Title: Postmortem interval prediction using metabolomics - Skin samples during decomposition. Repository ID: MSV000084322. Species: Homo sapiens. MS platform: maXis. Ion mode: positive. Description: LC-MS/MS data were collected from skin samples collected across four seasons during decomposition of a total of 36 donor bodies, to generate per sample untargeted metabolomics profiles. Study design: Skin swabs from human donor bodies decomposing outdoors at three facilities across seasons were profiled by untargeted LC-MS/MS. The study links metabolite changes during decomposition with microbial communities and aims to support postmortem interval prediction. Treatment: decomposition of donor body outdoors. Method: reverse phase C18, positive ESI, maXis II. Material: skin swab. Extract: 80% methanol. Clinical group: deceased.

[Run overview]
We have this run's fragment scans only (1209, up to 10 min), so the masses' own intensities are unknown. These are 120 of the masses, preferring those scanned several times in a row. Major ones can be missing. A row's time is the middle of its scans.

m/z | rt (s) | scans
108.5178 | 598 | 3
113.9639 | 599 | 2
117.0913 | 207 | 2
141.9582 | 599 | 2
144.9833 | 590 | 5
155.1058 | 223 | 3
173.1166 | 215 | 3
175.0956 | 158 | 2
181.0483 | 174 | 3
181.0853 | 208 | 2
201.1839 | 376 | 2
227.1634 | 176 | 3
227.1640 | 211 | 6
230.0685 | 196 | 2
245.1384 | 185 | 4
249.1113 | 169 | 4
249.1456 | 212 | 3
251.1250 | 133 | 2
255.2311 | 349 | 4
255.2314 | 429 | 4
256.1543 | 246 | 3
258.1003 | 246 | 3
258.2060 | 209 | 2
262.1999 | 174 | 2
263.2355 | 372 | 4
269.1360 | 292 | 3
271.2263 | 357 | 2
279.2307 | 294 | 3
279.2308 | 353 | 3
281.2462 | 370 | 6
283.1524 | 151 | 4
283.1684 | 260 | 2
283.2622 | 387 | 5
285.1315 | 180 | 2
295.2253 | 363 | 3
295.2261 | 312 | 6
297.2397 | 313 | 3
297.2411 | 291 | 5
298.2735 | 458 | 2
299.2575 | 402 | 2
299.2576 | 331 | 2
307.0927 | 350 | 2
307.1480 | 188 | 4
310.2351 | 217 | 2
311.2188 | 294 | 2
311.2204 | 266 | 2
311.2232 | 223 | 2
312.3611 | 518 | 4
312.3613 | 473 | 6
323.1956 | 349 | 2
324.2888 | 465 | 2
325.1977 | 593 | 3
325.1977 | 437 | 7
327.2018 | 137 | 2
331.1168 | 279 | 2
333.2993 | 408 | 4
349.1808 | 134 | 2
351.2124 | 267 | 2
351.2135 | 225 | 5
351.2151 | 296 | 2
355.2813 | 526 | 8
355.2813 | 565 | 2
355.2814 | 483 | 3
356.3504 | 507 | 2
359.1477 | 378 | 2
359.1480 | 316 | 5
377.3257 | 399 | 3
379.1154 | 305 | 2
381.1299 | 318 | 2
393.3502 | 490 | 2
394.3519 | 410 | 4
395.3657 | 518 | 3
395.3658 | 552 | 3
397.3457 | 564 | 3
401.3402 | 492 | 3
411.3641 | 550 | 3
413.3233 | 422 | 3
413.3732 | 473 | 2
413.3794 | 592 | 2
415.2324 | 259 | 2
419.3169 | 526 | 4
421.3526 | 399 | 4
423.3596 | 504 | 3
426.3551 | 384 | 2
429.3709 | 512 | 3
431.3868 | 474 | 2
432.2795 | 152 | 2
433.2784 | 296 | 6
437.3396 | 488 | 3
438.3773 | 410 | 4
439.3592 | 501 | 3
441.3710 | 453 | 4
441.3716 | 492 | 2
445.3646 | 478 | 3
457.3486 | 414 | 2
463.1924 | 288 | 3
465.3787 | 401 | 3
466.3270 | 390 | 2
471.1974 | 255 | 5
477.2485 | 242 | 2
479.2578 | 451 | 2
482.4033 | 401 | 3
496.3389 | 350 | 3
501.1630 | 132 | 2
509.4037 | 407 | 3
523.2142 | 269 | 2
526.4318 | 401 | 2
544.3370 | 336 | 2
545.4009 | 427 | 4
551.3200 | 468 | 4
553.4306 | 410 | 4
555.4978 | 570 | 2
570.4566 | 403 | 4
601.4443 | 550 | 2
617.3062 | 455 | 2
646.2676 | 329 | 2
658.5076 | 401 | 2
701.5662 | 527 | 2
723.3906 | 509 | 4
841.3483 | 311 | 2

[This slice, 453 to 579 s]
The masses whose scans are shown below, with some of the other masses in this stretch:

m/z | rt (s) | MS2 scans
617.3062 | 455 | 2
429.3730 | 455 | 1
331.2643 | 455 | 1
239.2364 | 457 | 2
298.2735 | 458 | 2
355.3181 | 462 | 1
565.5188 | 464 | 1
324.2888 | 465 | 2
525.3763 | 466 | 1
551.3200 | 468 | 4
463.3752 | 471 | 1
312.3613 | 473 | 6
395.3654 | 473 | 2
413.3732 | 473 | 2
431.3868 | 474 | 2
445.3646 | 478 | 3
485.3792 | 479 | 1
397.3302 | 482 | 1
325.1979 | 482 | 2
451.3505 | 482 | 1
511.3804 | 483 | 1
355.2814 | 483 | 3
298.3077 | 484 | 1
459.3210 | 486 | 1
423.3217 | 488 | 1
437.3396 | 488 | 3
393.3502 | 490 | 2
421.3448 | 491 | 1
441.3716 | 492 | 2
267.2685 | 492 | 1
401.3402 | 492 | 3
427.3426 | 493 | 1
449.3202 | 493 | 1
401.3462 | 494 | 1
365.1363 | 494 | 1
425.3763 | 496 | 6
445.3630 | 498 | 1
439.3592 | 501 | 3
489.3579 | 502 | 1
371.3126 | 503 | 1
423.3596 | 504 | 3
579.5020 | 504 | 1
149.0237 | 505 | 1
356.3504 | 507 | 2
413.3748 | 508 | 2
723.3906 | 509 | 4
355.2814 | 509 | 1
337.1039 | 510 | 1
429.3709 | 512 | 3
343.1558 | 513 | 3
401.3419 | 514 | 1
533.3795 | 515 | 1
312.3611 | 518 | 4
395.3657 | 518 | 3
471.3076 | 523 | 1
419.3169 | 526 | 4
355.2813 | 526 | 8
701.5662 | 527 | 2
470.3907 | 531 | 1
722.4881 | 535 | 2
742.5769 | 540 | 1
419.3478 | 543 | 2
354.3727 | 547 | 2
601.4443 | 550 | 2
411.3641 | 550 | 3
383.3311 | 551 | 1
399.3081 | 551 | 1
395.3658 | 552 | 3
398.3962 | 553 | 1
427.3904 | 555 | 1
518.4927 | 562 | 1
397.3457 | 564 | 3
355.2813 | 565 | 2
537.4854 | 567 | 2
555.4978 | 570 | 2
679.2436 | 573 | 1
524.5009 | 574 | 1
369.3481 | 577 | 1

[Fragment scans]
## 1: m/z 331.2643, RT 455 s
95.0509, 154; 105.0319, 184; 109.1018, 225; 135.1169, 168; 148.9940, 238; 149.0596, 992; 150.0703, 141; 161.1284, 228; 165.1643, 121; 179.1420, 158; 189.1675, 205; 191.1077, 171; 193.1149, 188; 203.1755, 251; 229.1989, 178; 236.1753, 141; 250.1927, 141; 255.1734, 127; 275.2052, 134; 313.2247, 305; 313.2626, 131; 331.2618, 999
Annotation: Precursor loses C4H8 to 275.2052. Small ions: 165.1643 C12H21+, 109.1018 C8H13+, 95.0509 C6H7O+. No formula scored well. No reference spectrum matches.

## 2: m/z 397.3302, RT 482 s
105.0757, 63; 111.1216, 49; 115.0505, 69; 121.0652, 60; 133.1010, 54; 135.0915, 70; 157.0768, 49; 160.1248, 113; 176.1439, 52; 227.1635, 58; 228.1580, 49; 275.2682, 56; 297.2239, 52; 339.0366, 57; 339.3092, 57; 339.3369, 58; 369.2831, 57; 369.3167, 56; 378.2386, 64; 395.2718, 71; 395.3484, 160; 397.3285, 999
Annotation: Tentative composition C24H45O4+. A better scan would help confirm this.

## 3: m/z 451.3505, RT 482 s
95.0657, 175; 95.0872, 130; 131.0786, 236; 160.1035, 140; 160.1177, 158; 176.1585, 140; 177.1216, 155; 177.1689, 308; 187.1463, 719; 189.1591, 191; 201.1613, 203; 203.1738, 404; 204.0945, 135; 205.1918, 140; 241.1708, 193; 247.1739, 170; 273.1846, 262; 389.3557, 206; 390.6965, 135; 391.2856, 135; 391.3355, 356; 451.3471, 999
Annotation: Small ions: 95.0872 C7H11+. No formula scored well. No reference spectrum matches.

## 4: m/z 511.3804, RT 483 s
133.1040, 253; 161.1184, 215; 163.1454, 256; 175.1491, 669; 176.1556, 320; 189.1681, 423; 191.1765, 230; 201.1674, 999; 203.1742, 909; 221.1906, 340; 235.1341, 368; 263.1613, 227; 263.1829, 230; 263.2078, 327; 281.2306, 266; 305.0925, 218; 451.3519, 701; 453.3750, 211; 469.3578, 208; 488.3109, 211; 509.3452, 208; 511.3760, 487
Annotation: Tentative composition C30H55O4S+.

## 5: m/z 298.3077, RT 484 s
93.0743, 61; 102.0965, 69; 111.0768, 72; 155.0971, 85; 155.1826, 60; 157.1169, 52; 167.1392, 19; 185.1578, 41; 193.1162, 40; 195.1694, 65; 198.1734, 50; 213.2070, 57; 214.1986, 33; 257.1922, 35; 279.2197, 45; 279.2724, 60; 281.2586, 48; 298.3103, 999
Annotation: Tentative composition C19H40NO+. A better scan would help confirm this.

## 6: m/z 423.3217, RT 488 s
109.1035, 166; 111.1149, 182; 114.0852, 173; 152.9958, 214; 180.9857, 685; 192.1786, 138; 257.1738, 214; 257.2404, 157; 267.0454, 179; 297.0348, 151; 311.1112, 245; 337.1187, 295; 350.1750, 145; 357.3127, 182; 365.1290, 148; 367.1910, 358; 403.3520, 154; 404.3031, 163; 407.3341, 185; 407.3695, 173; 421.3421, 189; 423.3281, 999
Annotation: Tentative composition C27H44NaO2+. Another ion of the same compound would help confirm this. Some main peaks are unassigned, so the spectrum may be mixed.

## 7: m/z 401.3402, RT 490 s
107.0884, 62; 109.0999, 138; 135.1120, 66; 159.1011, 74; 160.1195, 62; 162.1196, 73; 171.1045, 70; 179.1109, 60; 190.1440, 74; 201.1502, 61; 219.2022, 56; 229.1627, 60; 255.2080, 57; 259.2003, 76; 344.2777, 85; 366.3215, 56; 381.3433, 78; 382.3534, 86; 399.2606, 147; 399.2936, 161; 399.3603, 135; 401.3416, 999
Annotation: Tentative composition C27H45O2+. A better scan would help confirm this.

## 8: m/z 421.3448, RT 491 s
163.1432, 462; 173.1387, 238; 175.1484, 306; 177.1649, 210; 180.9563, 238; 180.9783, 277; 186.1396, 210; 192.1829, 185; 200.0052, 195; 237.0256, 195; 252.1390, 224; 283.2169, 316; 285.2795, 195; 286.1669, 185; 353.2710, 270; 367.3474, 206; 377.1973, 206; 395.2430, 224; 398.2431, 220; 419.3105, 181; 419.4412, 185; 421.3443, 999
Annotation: Tentative composition C28H46NaO+. Another ion of the same compound would help confirm this. Some main peaks are unassigned, so the spectrum may be mixed.

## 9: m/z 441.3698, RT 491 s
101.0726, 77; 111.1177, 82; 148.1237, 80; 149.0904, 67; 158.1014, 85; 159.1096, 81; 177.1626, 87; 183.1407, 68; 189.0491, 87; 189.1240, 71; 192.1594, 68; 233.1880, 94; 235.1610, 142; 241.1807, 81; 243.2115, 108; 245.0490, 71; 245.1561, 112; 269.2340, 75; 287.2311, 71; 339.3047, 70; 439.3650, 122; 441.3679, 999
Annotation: Tentative composition C30H49O2+. A better scan would help confirm this.

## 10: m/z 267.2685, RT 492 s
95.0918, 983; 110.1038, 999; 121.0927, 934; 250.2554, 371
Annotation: Ion formula C18H35O+; adduct and structure open. A better scan would help confirm this.

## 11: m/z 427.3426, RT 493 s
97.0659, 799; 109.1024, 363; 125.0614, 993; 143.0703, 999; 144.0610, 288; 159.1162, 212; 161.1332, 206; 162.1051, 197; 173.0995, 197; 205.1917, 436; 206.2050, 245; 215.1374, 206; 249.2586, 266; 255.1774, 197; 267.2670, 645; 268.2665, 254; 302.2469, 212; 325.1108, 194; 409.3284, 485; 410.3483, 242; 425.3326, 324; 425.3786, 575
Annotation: Ion C25H47O5+, likely [M+H]+ of C25H46O5; structure open. A better scan would help confirm this. Confidence 0.76.

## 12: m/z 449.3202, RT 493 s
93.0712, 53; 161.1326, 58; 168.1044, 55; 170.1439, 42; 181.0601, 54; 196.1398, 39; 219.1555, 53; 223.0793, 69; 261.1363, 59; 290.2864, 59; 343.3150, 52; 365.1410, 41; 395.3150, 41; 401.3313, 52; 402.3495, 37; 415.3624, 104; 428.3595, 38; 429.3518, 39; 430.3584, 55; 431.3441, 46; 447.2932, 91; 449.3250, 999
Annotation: Ion formula C25H46NaO5+; adduct and structure open. Another ion of the same compound would help confirm this.

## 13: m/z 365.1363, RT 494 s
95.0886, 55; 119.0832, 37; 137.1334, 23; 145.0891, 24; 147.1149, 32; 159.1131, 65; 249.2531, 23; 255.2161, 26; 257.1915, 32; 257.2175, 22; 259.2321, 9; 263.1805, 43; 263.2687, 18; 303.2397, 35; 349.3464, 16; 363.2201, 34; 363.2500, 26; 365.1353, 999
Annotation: Tentative composition C20H22NaO5+. Another ion of the same compound would help confirm this.

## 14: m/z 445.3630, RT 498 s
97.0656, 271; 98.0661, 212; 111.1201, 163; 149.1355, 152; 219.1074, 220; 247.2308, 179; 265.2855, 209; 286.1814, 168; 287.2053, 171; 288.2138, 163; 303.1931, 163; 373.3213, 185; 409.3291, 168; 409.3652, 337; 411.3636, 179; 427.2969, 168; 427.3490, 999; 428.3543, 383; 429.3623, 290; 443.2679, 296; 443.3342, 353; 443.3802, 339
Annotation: Tentative composition C29H49O3+. A better scan would help confirm this. Some main peaks are unassigned, so the spectrum may be mixed.

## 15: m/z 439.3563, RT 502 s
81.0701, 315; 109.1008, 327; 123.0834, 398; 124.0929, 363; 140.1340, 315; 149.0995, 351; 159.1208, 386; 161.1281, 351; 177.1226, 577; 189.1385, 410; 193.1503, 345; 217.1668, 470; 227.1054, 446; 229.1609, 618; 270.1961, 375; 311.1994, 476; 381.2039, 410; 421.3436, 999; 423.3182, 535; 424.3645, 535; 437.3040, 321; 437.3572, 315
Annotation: Ranked ion formulas (unconfirmed): C25H47N2O4+, score 0.09. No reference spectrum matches.

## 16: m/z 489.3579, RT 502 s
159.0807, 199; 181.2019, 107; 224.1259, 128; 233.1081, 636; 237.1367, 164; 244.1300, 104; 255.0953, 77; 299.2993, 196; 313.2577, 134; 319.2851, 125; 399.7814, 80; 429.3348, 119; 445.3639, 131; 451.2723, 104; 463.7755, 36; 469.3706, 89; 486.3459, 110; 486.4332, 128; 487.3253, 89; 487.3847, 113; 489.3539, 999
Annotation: Precursor loses C2H4O2 to 429.3348. Tentative composition C28H50NaO5+. A better scan would help confirm this.

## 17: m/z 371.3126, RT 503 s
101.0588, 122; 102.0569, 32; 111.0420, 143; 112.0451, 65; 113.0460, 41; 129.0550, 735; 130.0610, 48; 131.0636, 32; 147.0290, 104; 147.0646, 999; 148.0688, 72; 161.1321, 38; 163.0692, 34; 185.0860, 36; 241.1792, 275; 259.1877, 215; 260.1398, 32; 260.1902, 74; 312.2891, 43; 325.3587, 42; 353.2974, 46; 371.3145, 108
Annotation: Tentatively Di(2-ethylhexyl) adipate, CCCCC(CC)COC(=O)CCCCC(=O)OCC(CC)CCCC (C22H42O4, [M+H]+). Confidence 0.54. Class: Fatty Acyls.
Possible structures for C22H42O4 [M+H]+ (probability): Di(2-ethylhexyl) adipate, CCCCC(CC)COC(=O)CCCCC(=O)OCC(CC)CCCC 0.54; Dioctyl adipate, CCCCCCCCOC(=O)CCCCC(=O)OCCCCCCCC 0.12; bis(6-methylheptyl) hexanedioate, CC(C)CCCCCOC(=O)CCCCC(=O)OCCCCCC(C)C 0.04; none of these 0.30

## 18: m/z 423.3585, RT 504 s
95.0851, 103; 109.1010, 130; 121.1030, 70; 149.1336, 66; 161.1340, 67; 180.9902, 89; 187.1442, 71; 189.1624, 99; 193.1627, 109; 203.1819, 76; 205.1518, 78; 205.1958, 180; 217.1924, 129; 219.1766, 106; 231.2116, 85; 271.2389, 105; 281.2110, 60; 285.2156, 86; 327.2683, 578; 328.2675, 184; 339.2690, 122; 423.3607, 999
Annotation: Ion C30H47O+, likely [M+H]+ of C30H46O; structure open. A better scan would help confirm this. Confidence 0.79.

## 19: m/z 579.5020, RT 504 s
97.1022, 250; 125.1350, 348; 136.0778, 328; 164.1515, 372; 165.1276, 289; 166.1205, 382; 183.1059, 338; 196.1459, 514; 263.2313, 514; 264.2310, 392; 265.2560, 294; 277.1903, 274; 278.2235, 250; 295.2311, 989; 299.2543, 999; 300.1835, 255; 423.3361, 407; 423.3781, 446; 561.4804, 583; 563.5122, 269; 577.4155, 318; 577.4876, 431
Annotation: Tentative composition C36H67O5+. A better scan would help confirm this. Some main peaks are unassigned, so the spectrum may be mixed.

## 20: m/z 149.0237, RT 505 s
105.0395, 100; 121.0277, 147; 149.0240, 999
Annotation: Tentative composition C8H5O3+. A better scan would help confirm this. Confidence 0.86.

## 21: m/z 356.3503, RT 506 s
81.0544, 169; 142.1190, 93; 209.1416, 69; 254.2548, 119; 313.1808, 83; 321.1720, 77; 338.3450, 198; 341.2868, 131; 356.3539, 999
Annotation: Tentative composition C22H46NO2+.

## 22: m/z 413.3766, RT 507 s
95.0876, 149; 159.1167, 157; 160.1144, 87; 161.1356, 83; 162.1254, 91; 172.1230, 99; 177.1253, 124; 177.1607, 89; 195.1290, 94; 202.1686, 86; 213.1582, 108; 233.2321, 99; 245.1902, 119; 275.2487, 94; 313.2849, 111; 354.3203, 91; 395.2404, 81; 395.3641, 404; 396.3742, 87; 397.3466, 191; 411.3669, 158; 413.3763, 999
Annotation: Tentative composition C29H49O+.

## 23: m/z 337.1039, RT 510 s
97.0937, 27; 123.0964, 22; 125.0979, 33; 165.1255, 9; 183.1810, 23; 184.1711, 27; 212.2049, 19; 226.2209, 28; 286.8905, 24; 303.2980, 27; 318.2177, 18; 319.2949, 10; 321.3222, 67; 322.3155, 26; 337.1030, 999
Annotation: Tentative composition C18H18NaO5+. Another ion of the same compound would help confirm this.

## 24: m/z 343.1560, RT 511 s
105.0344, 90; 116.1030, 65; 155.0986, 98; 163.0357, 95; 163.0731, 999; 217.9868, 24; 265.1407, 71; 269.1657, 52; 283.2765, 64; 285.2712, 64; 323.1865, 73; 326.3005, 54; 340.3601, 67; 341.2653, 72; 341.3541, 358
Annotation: Tentative composition C20H23O5+. A better scan would help confirm this. Some main peaks are unassigned, so the spectrum may be mixed.

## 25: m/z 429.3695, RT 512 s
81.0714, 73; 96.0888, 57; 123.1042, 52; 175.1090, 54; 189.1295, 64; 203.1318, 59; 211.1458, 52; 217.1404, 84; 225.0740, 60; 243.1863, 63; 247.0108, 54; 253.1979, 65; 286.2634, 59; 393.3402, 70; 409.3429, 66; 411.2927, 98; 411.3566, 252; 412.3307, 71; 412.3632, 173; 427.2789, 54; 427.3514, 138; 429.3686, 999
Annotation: Tentative composition C29H49O2+. A better scan would help confirm this.

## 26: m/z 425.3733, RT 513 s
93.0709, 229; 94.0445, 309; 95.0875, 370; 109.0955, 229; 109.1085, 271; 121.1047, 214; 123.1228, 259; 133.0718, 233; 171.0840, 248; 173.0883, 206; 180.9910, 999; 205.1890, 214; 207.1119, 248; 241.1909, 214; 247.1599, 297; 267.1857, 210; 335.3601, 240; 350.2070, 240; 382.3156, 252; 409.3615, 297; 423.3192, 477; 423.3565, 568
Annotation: Tentative composition C30H49O+. A better scan would help confirm this. Some main peaks are unassigned, so the spectrum may be mixed.

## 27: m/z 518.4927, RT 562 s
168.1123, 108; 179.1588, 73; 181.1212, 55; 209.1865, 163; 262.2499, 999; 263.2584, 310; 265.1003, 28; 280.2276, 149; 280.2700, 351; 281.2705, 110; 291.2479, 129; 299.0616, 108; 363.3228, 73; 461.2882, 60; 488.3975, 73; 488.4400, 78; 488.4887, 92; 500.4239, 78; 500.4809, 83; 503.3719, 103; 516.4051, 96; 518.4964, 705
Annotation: Tentative composition C34H64NO2+. Some main peaks are unassigned, so the spectrum may be mixed.

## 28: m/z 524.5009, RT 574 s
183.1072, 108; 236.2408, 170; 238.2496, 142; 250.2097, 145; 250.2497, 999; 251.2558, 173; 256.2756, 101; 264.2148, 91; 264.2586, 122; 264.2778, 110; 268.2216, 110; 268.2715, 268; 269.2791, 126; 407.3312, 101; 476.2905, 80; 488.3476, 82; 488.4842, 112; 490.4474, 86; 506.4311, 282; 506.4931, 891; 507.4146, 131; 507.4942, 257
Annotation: Precursor loses H2O to 506.4931, 2 H2O to 488.4842. Ion formula C33H66NO3+; adduct and structure open. Some main peaks are unassigned, so the spectrum may be mixed.

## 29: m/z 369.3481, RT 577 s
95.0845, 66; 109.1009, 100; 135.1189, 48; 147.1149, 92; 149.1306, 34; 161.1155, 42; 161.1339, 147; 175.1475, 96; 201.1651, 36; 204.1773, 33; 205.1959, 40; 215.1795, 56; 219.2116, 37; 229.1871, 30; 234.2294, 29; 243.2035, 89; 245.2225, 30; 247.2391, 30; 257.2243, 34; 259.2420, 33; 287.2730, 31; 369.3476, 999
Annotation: Tentative composition C27H45+. Confidence 0.87. Class: Steroids and steroid derivatives.

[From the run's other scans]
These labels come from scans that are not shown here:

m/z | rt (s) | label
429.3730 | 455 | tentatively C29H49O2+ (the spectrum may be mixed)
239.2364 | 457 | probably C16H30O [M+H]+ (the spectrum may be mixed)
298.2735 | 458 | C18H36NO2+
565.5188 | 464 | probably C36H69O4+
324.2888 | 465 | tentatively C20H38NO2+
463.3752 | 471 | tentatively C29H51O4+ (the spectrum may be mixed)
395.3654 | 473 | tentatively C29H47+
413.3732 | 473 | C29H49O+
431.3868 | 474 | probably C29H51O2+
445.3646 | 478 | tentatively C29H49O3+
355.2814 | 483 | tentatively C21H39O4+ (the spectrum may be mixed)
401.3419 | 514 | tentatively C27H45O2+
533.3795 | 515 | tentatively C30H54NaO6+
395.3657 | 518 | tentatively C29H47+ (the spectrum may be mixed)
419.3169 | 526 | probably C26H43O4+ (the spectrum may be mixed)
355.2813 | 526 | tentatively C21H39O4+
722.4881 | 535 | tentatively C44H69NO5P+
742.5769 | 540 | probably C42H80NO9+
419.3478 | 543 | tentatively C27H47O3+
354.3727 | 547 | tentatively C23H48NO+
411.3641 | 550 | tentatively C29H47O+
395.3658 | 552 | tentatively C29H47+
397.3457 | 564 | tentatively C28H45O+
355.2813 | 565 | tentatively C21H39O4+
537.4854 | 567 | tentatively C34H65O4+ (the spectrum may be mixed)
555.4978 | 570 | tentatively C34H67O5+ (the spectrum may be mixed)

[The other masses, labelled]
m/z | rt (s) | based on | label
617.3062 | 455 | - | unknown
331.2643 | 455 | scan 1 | unknown
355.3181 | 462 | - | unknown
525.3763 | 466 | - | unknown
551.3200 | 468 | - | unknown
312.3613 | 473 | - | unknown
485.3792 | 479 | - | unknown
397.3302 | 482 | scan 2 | tentatively C24H45O4+
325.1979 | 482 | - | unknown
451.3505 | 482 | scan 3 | unknown
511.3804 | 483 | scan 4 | tentatively C30H55O4S+
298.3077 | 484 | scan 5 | tentatively C19H40NO+
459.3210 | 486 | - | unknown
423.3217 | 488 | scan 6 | tentatively C27H44NaO2+ (the spectrum may be mixed)
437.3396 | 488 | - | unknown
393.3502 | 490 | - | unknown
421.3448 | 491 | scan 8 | tentatively C28H46NaO+ (the spectrum may be mixed)
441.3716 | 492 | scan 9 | tentatively C30H49O2+
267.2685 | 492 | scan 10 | probably C18H35O+
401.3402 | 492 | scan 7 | tentatively C27H45O2+
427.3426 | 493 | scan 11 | probably C25H46O5 [M+H]+
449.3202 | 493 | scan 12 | probably C25H46NaO5+
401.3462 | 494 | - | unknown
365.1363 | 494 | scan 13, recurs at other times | tentatively C20H22NaO5+ (perhaps background, or a peak's tail)
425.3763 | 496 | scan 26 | tentatively C30H49O+ (the spectrum may be mixed)
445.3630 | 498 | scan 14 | tentatively C29H49O3+ (the spectrum may be mixed)
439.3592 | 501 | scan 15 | unknown
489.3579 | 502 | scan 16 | tentatively C28H50NaO5+
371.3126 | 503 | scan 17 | tentatively Di(2-ethylhexyl) adipate, C22H42O4 [M+H]+, usually a lab contaminant
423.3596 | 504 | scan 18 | probably C30H46O [M+H]+
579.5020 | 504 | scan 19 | tentatively C36H67O5+ (the spectrum may be mixed)
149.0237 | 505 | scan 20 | tentatively C8H5O3+
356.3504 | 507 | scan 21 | tentatively C22H46NO2+
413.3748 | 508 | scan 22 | tentatively C29H49O+
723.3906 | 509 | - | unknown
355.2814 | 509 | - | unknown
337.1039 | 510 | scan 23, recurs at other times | tentatively C18H18NaO5+ (perhaps background, or a peak's tail)
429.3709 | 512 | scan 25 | tentatively C29H49O2+
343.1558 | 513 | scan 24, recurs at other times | tentatively C20H23O5+ (the spectrum may be mixed) (perhaps background, or a peak's tail)
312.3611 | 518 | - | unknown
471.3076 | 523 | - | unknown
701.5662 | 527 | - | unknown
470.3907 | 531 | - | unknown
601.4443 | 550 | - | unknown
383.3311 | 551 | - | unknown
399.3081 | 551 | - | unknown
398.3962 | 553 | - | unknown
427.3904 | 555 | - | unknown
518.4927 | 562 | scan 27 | tentatively C34H64NO2+ (the spectrum may be mixed)
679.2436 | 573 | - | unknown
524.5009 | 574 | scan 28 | probably C33H66NO3+ (the spectrum may be mixed)
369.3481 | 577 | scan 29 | tentatively C27H45+